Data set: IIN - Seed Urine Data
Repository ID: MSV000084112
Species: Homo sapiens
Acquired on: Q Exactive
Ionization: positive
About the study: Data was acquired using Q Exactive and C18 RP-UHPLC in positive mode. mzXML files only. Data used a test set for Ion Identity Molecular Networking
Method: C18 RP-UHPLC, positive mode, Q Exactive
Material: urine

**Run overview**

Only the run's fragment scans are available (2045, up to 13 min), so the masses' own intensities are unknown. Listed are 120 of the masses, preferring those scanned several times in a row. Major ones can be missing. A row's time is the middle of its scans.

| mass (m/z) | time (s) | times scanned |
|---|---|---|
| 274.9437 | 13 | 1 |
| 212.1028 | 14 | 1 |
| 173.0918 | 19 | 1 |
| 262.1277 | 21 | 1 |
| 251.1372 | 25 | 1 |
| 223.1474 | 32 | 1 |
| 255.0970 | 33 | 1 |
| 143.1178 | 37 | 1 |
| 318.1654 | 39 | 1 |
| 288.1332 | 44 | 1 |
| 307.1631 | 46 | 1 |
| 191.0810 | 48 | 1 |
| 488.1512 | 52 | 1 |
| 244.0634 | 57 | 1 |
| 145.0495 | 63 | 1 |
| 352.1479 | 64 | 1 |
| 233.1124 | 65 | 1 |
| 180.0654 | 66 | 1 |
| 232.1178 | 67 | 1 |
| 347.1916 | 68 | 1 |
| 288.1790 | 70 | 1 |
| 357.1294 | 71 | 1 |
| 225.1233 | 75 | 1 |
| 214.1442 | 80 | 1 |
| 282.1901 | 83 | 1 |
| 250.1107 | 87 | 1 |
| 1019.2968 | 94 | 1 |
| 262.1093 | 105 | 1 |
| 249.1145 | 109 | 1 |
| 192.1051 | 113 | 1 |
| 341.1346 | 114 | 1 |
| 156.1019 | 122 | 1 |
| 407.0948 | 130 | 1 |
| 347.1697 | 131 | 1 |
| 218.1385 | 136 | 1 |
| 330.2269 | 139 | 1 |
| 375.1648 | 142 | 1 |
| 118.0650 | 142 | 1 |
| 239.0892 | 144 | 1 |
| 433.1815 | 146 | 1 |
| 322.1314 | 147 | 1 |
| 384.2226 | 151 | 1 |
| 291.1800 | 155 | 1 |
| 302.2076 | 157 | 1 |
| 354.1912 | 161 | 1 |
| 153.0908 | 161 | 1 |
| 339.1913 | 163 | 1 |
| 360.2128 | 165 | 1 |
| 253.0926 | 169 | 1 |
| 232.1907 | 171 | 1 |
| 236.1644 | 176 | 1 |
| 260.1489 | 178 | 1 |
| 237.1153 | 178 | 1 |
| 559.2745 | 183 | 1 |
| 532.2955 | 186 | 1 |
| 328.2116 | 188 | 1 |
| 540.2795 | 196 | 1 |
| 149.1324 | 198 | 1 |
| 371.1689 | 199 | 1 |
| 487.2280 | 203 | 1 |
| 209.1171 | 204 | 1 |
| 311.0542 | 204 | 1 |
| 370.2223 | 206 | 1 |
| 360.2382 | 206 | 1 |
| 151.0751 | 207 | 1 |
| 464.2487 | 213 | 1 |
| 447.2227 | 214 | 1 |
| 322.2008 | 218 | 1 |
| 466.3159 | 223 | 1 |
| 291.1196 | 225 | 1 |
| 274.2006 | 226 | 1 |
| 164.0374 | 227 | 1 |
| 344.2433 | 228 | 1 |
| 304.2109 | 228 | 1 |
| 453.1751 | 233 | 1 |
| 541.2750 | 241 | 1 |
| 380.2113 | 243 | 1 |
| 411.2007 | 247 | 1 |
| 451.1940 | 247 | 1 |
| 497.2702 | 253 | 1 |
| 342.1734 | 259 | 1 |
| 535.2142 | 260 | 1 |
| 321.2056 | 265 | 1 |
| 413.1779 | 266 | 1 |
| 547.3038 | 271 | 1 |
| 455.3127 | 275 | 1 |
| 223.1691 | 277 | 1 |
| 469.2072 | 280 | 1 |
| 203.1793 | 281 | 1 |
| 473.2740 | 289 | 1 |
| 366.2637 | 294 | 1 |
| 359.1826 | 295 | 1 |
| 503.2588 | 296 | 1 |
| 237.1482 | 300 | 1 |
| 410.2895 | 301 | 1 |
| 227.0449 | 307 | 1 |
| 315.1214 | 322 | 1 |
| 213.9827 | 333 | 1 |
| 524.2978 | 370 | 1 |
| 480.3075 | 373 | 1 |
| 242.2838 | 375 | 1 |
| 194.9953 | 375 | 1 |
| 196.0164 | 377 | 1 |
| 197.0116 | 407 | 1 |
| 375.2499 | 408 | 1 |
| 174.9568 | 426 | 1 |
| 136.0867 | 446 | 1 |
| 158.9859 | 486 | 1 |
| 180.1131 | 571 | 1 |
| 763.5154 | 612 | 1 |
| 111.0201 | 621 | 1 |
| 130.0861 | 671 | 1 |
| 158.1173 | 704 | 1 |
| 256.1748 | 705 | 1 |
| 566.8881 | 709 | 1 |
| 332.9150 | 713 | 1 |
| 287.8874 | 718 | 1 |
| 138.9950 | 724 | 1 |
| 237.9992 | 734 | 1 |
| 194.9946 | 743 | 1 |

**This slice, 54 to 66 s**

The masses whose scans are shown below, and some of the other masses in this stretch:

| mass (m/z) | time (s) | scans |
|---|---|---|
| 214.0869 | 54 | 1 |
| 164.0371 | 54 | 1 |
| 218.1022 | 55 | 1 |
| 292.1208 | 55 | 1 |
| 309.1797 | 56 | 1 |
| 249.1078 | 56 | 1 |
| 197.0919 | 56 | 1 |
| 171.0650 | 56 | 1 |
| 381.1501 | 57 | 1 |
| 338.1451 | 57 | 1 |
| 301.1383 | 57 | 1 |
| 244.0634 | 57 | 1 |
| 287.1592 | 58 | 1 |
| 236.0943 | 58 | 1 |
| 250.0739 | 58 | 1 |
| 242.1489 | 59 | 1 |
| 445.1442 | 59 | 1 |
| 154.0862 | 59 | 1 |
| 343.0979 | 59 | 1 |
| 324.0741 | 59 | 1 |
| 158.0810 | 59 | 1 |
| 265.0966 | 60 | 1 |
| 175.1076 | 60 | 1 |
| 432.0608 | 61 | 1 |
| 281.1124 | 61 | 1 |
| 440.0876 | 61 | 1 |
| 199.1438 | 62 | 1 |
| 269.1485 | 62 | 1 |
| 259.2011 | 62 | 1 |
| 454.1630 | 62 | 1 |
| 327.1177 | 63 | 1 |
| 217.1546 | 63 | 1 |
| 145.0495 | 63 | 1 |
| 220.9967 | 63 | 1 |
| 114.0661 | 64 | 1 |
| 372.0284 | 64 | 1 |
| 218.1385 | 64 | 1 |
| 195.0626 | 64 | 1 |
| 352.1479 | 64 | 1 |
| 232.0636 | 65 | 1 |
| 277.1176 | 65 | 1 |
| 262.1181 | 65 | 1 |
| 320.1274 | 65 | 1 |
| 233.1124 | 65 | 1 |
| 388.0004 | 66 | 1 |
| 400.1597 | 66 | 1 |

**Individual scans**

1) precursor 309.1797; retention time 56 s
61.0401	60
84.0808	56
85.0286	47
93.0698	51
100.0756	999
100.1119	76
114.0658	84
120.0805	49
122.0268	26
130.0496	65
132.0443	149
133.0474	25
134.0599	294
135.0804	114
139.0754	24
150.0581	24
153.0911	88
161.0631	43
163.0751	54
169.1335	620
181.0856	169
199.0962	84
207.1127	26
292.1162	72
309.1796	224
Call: Low-mass fragments fit 169.1335 C9H17N2O+, 135.0804 C9H11O+, 130.0496 C5H8NO3+, 114.0658 C4H8N3O+, 100.1119 C6H14N+, 100.0756 C5H10NO+, 93.0698 C7H9+, 84.0808 C5H10N+. Candidate ion formulas, none certain: C16H25N2O4+ 0.28. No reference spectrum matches.

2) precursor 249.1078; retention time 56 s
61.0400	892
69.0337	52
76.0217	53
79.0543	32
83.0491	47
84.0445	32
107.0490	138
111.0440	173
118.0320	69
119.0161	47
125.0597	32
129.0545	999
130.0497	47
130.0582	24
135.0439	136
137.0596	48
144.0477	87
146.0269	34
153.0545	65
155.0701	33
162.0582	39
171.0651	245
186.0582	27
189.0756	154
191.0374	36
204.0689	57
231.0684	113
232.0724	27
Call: Ion C9H17N2O6+, likely [M+H]+ of C9H16N2O6; structure open.
Annotated peaks: 69.0337 C4H5O+ (loss of C5H12N2O5); 83.0491 C5H7O+ (loss of C4H10N2O5); 107.0490 C7H7O+; 111.0440 C6H7O2+ (loss of C3H10N2O4); 129.0545 C6H9O3+ (loss of C3H8N2O3); 130.0497 C5H8NO3+ (loss of C4H9NO3); 135.0439 C8H7O2+; 137.0596 C8H9O2+; 153.0545 C8H9O3+; 171.0651 C8H11O4+ (loss of CH6N2O2); 189.0756 C8H13O5+ (loss of CH4N2O)

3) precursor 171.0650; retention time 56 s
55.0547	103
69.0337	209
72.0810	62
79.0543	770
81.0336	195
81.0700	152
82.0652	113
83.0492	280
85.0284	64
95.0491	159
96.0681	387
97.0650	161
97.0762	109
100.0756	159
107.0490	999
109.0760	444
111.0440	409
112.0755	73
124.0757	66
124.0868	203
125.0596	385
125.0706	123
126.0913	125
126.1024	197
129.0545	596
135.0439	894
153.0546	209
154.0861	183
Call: Composition C8H11O4+; not identified further.
Annotated peaks: 55.0547 C4H7+ (loss of C4H4O4); 69.0337 C4H5O+ (loss of C4H6O3); 79.0543 C6H7+ (loss of C2H4O4); 81.0336 C5H5O+ (loss of C3H6O3); 81.0700 C6H9+ (loss of C2H2O4); 83.0492 C5H7O+ (loss of C3H4O3); 85.0284 C4H5O2+ (loss of C4H6O2); 95.0491 C6H7O+ (loss of C2H4O3); 97.0650 C6H9O+ (loss of C2H2O3); 107.0490 C7H7O+ (loss of CH2O2 + H2O); 111.0440 C6H7O2+ (loss of C2H4O2); 125.0596 C7H9O2+ (loss of CH2O2); 129.0545 C6H9O3+ (loss of C2H2O); 135.0439 C8H7O2+ (loss of 2 H2O); 153.0546 C8H9O3+ (loss of H2O)

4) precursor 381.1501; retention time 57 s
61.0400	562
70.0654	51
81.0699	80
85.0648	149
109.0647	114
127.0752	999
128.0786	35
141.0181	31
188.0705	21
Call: Candidate ion formulas, none certain: C14H25N2O10+ 0.81. The first would be C14H24N2O10 as [M+H]+. If C14H25N2O10+: peaks explained: 127.0752 C7H11O2+, 109.0647 C7H9O+, 85.0648 C5H9O+, 81.0699 C6H9+, 70.0654 C4H8N+. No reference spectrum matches.

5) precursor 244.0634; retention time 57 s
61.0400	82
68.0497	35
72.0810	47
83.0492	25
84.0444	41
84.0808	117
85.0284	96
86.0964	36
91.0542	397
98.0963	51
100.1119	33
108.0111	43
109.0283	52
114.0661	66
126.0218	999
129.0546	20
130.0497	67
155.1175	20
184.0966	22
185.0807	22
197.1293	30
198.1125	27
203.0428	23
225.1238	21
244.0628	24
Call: [M+H]+ of C10H13NO4S; best candidate, uncertain: phenylacetyltaurine, O=C(Cc1ccccc1)NCCS(=O)(=O)O.
Chance of each structure for C10H13NO4S [M+H]+: 57% phenylacetyltaurine, O=C(Cc1ccccc1)NCCS(=O)(=O)O; 43% other
Annotated peaks: 72.0810 C4H10N+ (loss of C6H4O4S); 84.0444 C4H6NO+ (loss of C6H8O3S); 84.0808 C5H10N+ (loss of C5H4O4S); 85.0284 C4H5O2+ (loss of C6H9NO2S); 91.0542 C7H7+ (loss of C3H7NO4S); 98.0963 C6H12N+ (loss of C4H2O4S); 108.0111 C2H6NO2S+ (loss of C8H8O2); 109.0283 C6H5O2+ (loss of C4H9NO2S); 126.0218 C2H8NO3S+ (loss of C8H6O); 130.0497 C5H8NO3+ (loss of C5H6OS); 244.0628 C10H14NO4S+ (precursor)

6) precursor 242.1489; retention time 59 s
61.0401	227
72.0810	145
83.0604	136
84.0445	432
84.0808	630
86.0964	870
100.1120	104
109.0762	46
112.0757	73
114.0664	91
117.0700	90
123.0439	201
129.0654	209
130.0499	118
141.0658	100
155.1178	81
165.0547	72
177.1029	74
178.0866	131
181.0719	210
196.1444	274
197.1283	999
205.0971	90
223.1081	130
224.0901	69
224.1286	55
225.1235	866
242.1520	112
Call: Ion C11H20N3O3+, likely [M+H]+ of C11H19N3O3; structure open. Class: Carboxylic acids and derivatives.
Chance of each structure for C11H19N3O3 [M+H]+: 19% CC(C)CC1NC(=O)C(CCC(N)=O)NC1=O; 81% other
Annotated peaks: 72.0810 C4H10N+ (loss of C7H10N2O3); 83.0604 C4H7N2+ (loss of C7H13NO3); 84.0445 C4H6NO+ (loss of C7H14N2O2); 84.0808 C5H10N+ (loss of C6H10N2O3); 86.0964 C5H12N+ (loss of C6H8N2O3); 100.1120 C6H14N+ (loss of C5H6N2O3); 109.0762 C6H9N2+ (loss of C5H11NO3); 112.0757 C6H10NO+ (loss of C5H10N2O2); 114.0664 C4H8N3O+ (loss of C7H12O2); 117.0700 C9H9+; 123.0439 C7H7O2+ (loss of C4H13N3O); 129.0654 C5H9N2O2+ (loss of C6H11NO); 130.0499 C5H8NO3+ (loss of C6H12N2); 141.0658 C6H9N2O2+ (loss of C5H11NO); 155.1178 C8H15N2O+ (loss of C3H5NO2); 177.1029 C10H13N2O+; 178.0866 C10H12NO2+; 196.1444 C10H18N3O+ (loss of CH2O2); 197.1283 C10H17N2O2+ (loss of CH3NO); 225.1235 C11H17N2O3+ (loss of NH3); 242.1520 C11H20N3O3+ (precursor)

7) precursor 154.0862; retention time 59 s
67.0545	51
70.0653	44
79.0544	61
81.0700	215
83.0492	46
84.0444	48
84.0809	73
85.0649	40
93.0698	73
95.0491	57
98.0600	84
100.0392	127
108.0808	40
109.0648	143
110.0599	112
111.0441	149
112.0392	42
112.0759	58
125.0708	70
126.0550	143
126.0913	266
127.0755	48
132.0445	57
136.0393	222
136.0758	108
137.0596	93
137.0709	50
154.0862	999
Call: Tentative composition C8H12NO2+.
Annotated peaks: 67.0545 C5H7+ (loss of C3H5NO2); 70.0653 C4H8N+ (loss of C4H4O2); 79.0544 C6H7+ (loss of C2H5NO2); 81.0700 C6H9+ (loss of C2H3NO2); 83.0492 C5H7O+ (loss of C3H5NO); 84.0444 C4H6NO+ (loss of C4H6O); 84.0809 C5H10N+ (loss of C3H2O2); 85.0649 C5H9O+ (loss of C3H3NO); 93.0698 C7H9+ (loss of CH3NO2); 95.0491 C6H7O+ (loss of C2H5NO); 98.0600 C5H8NO+ (loss of C3H4O); 100.0392 C4H6NO2+ (loss of C4H6); 108.0808 C7H10N+ (loss of CH2O2); 109.0648 C7H9O+ (loss of CH3NO); 110.0599 C6H8NO+ (loss of C2H4O); 111.0441 C6H7O2+ (loss of C2H5N); 112.0392 C5H6NO2+ (loss of C3H6); 112.0759 C6H10NO+ (loss of C2H2O); 126.0550 C6H8NO2+ (loss of C2H4); 126.0913 C7H12NO+ (loss of CO); 127.0755 C7H11O2+ (loss of HCN); 136.0758 C8H10NO+ (loss of H2O); 137.0596 C8H9O2+ (loss of NH3); 154.0862 C8H12NO2+ (precursor)

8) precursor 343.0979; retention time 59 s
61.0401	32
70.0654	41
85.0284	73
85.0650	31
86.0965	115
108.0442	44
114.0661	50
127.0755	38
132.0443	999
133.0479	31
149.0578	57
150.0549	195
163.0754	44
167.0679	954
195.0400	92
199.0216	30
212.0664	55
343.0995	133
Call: Low-mass fragments fit 86.0965 C5H12N+, 85.0284 C4H5O2+. No confident formula. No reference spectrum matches.

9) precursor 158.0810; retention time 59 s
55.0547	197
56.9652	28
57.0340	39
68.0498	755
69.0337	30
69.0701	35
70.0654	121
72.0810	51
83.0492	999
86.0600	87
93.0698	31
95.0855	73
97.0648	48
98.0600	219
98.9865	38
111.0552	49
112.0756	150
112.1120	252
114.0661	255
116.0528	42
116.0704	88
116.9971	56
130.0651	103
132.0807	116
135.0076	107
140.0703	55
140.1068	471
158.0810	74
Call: Ion C7H12NO3+, likely [M+H]+ of C7H11NO3; structure open. This scan alone may not settle the call.
Annotated peaks: 55.0547 C4H7+ (loss of C3H5NO3); 68.0498 C4H6N+ (loss of C3H6O3); 70.0654 C4H8N+ (loss of C3H4O3); 72.0810 C4H10N+ (loss of C3H2O3); 83.0492 C5H7O+ (loss of C2H5NO2); 86.0600 C4H8NO+ (loss of C3H4O2); 97.0648 C6H9O+ (loss of CH3NO2); 98.0600 C5H8NO+ (loss of C2H4O2); 112.0756 C6H10NO+ (loss of CH2O2); 116.0704 C5H10NO2+ (loss of C2H2O); 140.0703 C7H10NO2+ (loss of H2O); 158.0810 C7H12NO3+ (precursor)

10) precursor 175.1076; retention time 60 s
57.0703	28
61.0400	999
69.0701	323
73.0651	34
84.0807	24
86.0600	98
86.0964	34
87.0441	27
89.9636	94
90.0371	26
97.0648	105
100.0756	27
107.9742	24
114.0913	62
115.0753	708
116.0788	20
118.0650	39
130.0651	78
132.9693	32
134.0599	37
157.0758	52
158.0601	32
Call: Ion C7H15N2O3+, likely [M+H]+ of C7H14N2O3; structure open.
Annotated peaks: 69.0701 C5H9+ (loss of C2H6N2O3); 86.0600 C4H8NO+ (loss of C3H7NO2); 97.0648 C6H9O+ (loss of CH6N2O2); 114.0913 C6H12NO+ (loss of CH3NO2); 115.0753 C6H11O2+ (loss of CH4N2O)

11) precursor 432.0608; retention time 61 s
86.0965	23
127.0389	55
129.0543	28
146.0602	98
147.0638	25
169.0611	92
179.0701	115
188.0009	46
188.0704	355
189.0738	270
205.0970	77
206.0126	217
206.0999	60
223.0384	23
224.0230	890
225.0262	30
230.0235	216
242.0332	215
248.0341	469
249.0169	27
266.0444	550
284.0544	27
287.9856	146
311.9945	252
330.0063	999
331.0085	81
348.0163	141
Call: Low-mass fragments fit 169.0611 C7H9N2O3+, 127.0389 C6H7O3+. No confident formula. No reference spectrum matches.

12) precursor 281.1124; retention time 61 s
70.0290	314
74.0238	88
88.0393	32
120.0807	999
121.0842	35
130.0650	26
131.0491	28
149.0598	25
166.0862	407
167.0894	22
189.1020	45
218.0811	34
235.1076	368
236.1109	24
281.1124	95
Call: [M+H]+ of C13H16N2O5; best candidate, uncertain: beta-aspartyl-phenylalanine, NC(CC(=O)NC(Cc1ccccc1)C(=O)O)C(=O)O.
Chance of each structure for C13H16N2O5 [M+H]+: 62% beta-aspartyl-phenylalanine, NC(CC(=O)NC(Cc1ccccc1)C(=O)O)C(=O)O; 5% Asp-Phe, NC(CC(=O)O)C(=O)NC(Cc1ccccc1)C(=O)O; 33% other
Annotated peaks: 70.0290 C3H4NO+; 74.0238 C2H4NO2+; 120.0807 C8H10N+ (loss of C5H7NO5); 166.0862 C9H12NO2+ (loss of C4H5NO3); 189.1020 C11H13N2O+ (loss of C2H4O4); 235.1076 C12H15N2O3+ (loss of CH2O2); 281.1124 C13H17N2O5+ (precursor)

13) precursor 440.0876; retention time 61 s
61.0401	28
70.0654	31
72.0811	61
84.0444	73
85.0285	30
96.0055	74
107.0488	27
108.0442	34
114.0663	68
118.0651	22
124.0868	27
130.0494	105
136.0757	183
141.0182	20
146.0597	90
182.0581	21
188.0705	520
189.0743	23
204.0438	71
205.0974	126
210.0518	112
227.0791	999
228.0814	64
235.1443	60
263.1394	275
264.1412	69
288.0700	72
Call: Low-mass fragments fit 136.0757 C8H10NO+, 130.0494 C5H8NO3+, 114.0663 C4H8N3O+, 84.0444 C4H6NO+, 72.0811 C4H10N+. Commonly read as 136.0757 (tyrosine immonium), though other structures fit. Candidate ion formulas, none certain: C16H20N5O6P2+ 0.12. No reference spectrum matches.

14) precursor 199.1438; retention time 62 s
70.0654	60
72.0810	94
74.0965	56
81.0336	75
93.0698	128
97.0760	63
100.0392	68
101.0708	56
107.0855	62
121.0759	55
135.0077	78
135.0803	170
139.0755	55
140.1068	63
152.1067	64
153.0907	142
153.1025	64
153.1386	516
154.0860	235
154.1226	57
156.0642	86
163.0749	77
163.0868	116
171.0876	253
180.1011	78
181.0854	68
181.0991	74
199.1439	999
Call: Composition C10H19N2O2+; not identified further.
Annotated peaks: 70.0654 C4H8N+ (loss of C6H11NO2); 72.0810 C4H10N+ (loss of C6H9NO2); 74.0965 C4H12N+ (loss of C6H7NO2); 81.0336 C5H5O+ (loss of C5H14N2O); 93.0698 C7H9+ (loss of C3H10N2O2); 97.0760 C5H9N2+ (loss of C5H10O2); 100.0392 C4H6NO2+ (loss of C6H13N); 101.0708 C4H9N2O+ (loss of C6H10O); 107.0855 C8H11+ (loss of C2H8N2O2); 121.0759 C7H9N2+; 135.0803 C9H11O+; 139.0755 C8H11O2+ (loss of C2H8N2); 140.1068 C8H14NO+ (loss of C2H5NO); 152.1067 C9H14NO+ (loss of CH5NO); 153.0907 C9H13O2+ (loss of CH6N2); 153.1025 C8H13N2O+ (loss of C2H6O); 153.1386 C9H17N2+ (loss of CH2O2); 154.0860 C8H12NO2+ (loss of C2H7N); 154.1226 C9H16NO+ (loss of CH3NO); 199.1439 C10H19N2O2+ (precursor)

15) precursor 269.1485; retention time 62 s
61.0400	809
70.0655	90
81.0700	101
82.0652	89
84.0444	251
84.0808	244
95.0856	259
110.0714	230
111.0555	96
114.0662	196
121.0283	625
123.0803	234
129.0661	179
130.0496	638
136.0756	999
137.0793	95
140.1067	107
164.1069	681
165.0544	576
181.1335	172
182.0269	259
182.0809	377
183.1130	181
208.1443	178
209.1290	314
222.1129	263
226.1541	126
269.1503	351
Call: Tentative composition C13H21N2O4+.
Annotated peaks: 70.0655 C4H8N+ (loss of C9H13NO4); 81.0700 C6H9+ (loss of C7H12N2O4); 82.0652 C5H8N+ (loss of C8H13NO4); 84.0444 C4H6NO+ (loss of C9H15NO3); 84.0808 C5H10N+ (loss of C8H11NO4); 95.0856 C7H11+ (loss of C6H10N2O4); 111.0555 C5H7N2O+ (loss of C8H14O3); 121.0283 C7H5O2+ (loss of C6H16N2O2); 123.0803 C8H11O+ (loss of C5H10N2O3); 129.0661 C5H9N2O2+ (loss of C8H12O2); 130.0496 C5H8NO3+ (loss of C8H13NO); 136.0756 C8H10NO+ (loss of C5H11NO3); 140.1067 C8H14NO+ (loss of C5H7NO3); 164.1069 C10H14NO+ (loss of C3H7NO3); 165.0544 C9H9O3+ (loss of C4H12N2O); 181.1335 C10H17N2O+ (loss of C3H4O3); 182.0809 C9H12NO3+ (loss of C4H9NO); 183.1130 C9H15N2O2+ (loss of C4H6O2); 209.1290 C11H17N2O2+ (loss of C2H4O2); 222.1129 C12H16NO3+ (loss of CH5NO); 269.1503 C13H21N2O4+ (precursor)

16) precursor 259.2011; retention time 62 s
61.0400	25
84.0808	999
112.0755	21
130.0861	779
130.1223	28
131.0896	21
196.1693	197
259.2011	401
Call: Ion C13H27N2O3+, likely [M+H]+ of C13H26N2O3; structure open. Class: Carboxylic acids and derivatives.
Annotated peaks: 84.0808 C5H10N+ (loss of C8H17NO3); 130.0861 C6H12NO2+ (loss of C7H15NO); 196.1693 C12H22NO+ (loss of CH5NO2); 259.2011 C13H27N2O3+ (precursor)

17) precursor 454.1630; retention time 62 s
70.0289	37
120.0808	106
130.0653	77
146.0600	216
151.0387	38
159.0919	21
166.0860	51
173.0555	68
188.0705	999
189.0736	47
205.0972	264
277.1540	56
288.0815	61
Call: Low-mass fragments fit 173.0555 C6H9N2O4+, 130.0653 C9H8N+, 120.0808 C8H10N+. Candidate ion formulas, none certain: C20H28N3O7S+ 0.26. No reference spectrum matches.

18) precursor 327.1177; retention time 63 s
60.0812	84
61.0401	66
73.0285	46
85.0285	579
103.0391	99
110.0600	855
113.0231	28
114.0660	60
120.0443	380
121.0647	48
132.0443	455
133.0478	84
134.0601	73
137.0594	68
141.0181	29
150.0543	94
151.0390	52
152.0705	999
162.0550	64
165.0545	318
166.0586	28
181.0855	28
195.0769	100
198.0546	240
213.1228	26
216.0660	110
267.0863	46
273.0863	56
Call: Ion C14H19N2O7+, likely [M+H]+ of C14H18N2O7; structure open.
Annotated peaks: 60.0812 C3H10N+; 73.0285 C3H5O2+; 85.0285 C4H5O2+; 103.0391 C4H7O3+; 110.0600 C6H8NO+; 120.0443 C7H6NO+; 121.0647 C8H9O+; 132.0443 C8H6NO+ (loss of C6H13NO6); 134.0601 C8H8NO+ (loss of C6H11NO6); 137.0594 C8H9O2+ (loss of C6H10N2O5); 150.0543 C8H8NO2+ (loss of C6H11NO5); 151.0390 C8H7O3+ (loss of C6H12N2O4); 152.0705 C8H10NO2+ (loss of C6H9NO5); 162.0550 C9H8NO2+ (loss of C5H11NO5); 165.0545 C9H9O3+ (loss of C5H10N2O4); 195.0769 C9H11N2O3+ (loss of C5H8O4); 198.0546 C12H8NO2+; 216.0660 C12H10NO3+; 267.0863 C13H15O6+ (loss of CH4N2O); 273.0863 C14H13N2O4+ (loss of 3 H2O)

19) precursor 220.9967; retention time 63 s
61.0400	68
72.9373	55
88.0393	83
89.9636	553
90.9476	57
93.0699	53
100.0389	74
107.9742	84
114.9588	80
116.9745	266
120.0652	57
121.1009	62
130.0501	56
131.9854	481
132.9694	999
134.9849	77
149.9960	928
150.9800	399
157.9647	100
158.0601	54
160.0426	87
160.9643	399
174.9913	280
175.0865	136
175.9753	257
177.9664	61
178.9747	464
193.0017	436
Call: Reads as inorganic or metal-containing ion.

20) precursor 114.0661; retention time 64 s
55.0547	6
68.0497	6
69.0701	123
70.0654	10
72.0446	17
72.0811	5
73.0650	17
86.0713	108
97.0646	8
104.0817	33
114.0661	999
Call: Composition C4H8N3O+; not identified further. This scan alone may not settle the call.

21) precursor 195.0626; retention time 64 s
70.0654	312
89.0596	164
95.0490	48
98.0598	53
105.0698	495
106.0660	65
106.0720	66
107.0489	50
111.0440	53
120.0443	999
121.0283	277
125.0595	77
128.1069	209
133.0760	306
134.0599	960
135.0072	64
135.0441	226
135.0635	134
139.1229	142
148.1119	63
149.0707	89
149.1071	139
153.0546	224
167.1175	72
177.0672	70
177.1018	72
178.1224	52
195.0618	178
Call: Low-mass fragments fit 153.0546 C8H9O3+, 125.0595 C7H9O2+, 111.0440 C6H7O2+, 89.0596 C4H9O2+. Commonly read as 89.0596 (polyethylene glycol unit), though other structures fit. No confident formula. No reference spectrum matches.

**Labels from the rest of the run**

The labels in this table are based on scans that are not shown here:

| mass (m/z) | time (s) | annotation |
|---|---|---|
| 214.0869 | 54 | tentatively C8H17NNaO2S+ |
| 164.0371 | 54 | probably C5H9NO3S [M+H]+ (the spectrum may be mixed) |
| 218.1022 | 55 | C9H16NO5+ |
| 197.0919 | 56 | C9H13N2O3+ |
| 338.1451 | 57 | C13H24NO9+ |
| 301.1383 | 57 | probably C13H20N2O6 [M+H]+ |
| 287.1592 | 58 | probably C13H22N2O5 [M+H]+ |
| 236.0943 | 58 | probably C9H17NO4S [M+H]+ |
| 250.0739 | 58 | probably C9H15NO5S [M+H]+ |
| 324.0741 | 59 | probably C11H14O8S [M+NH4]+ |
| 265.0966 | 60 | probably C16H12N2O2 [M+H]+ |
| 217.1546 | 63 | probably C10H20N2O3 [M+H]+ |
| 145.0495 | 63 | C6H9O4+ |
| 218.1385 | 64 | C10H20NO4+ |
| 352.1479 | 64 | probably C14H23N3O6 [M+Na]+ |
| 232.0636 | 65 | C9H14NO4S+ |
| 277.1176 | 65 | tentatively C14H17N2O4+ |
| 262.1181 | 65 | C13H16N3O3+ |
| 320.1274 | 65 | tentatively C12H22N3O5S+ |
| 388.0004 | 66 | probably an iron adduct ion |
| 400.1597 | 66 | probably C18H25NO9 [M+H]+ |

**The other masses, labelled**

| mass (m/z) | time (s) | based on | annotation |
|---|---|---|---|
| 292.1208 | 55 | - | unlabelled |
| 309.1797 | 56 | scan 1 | unlabelled |
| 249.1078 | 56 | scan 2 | probably C9H16N2O6 [M+H]+ |
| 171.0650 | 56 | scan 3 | C8H11O4+ |
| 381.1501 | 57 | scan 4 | unlabelled |
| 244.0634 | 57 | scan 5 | tentatively phenylacetyltaurine, C10H13NO4S [M+H]+ |
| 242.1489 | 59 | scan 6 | probably C11H19N3O3 [M+H]+ |
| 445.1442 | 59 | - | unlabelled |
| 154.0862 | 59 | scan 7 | tentatively C8H12NO2+ |
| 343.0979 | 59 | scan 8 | unlabelled |
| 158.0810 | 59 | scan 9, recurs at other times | probably C7H11NO3 [M+H]+ (perhaps background, or a peak's tail) |
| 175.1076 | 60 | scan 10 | probably C7H14N2O3 [M+H]+ |
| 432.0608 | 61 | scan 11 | unlabelled |
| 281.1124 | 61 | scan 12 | tentatively beta-aspartyl-phenylalanine, C13H16N2O5 [M+H]+ |
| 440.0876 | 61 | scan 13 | unlabelled |
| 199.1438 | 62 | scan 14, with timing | probably [M+H-H2O]+ of the molecule that gives 217.1546 (C10H20N2O3) |
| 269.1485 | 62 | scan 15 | tentatively C13H21N2O4+ |
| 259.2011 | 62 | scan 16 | probably C13H26N2O3 [M+H]+ |
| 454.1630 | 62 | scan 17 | unlabelled |
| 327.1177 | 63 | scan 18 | probably C14H18N2O7 [M+H]+ |
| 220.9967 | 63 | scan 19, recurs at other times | probably an inorganic or metal-containing ion (perhaps background, or a peak's tail) |
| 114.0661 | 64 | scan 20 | probably C4H8N3O+ |
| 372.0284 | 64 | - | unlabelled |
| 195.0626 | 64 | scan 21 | unlabelled |
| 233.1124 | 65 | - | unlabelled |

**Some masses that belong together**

- At 63 s, 2 masses probably come from one molecule, C10H20N2O3: 217.1546 [M+H]+ and 199.1438 [M+H-H2O]+.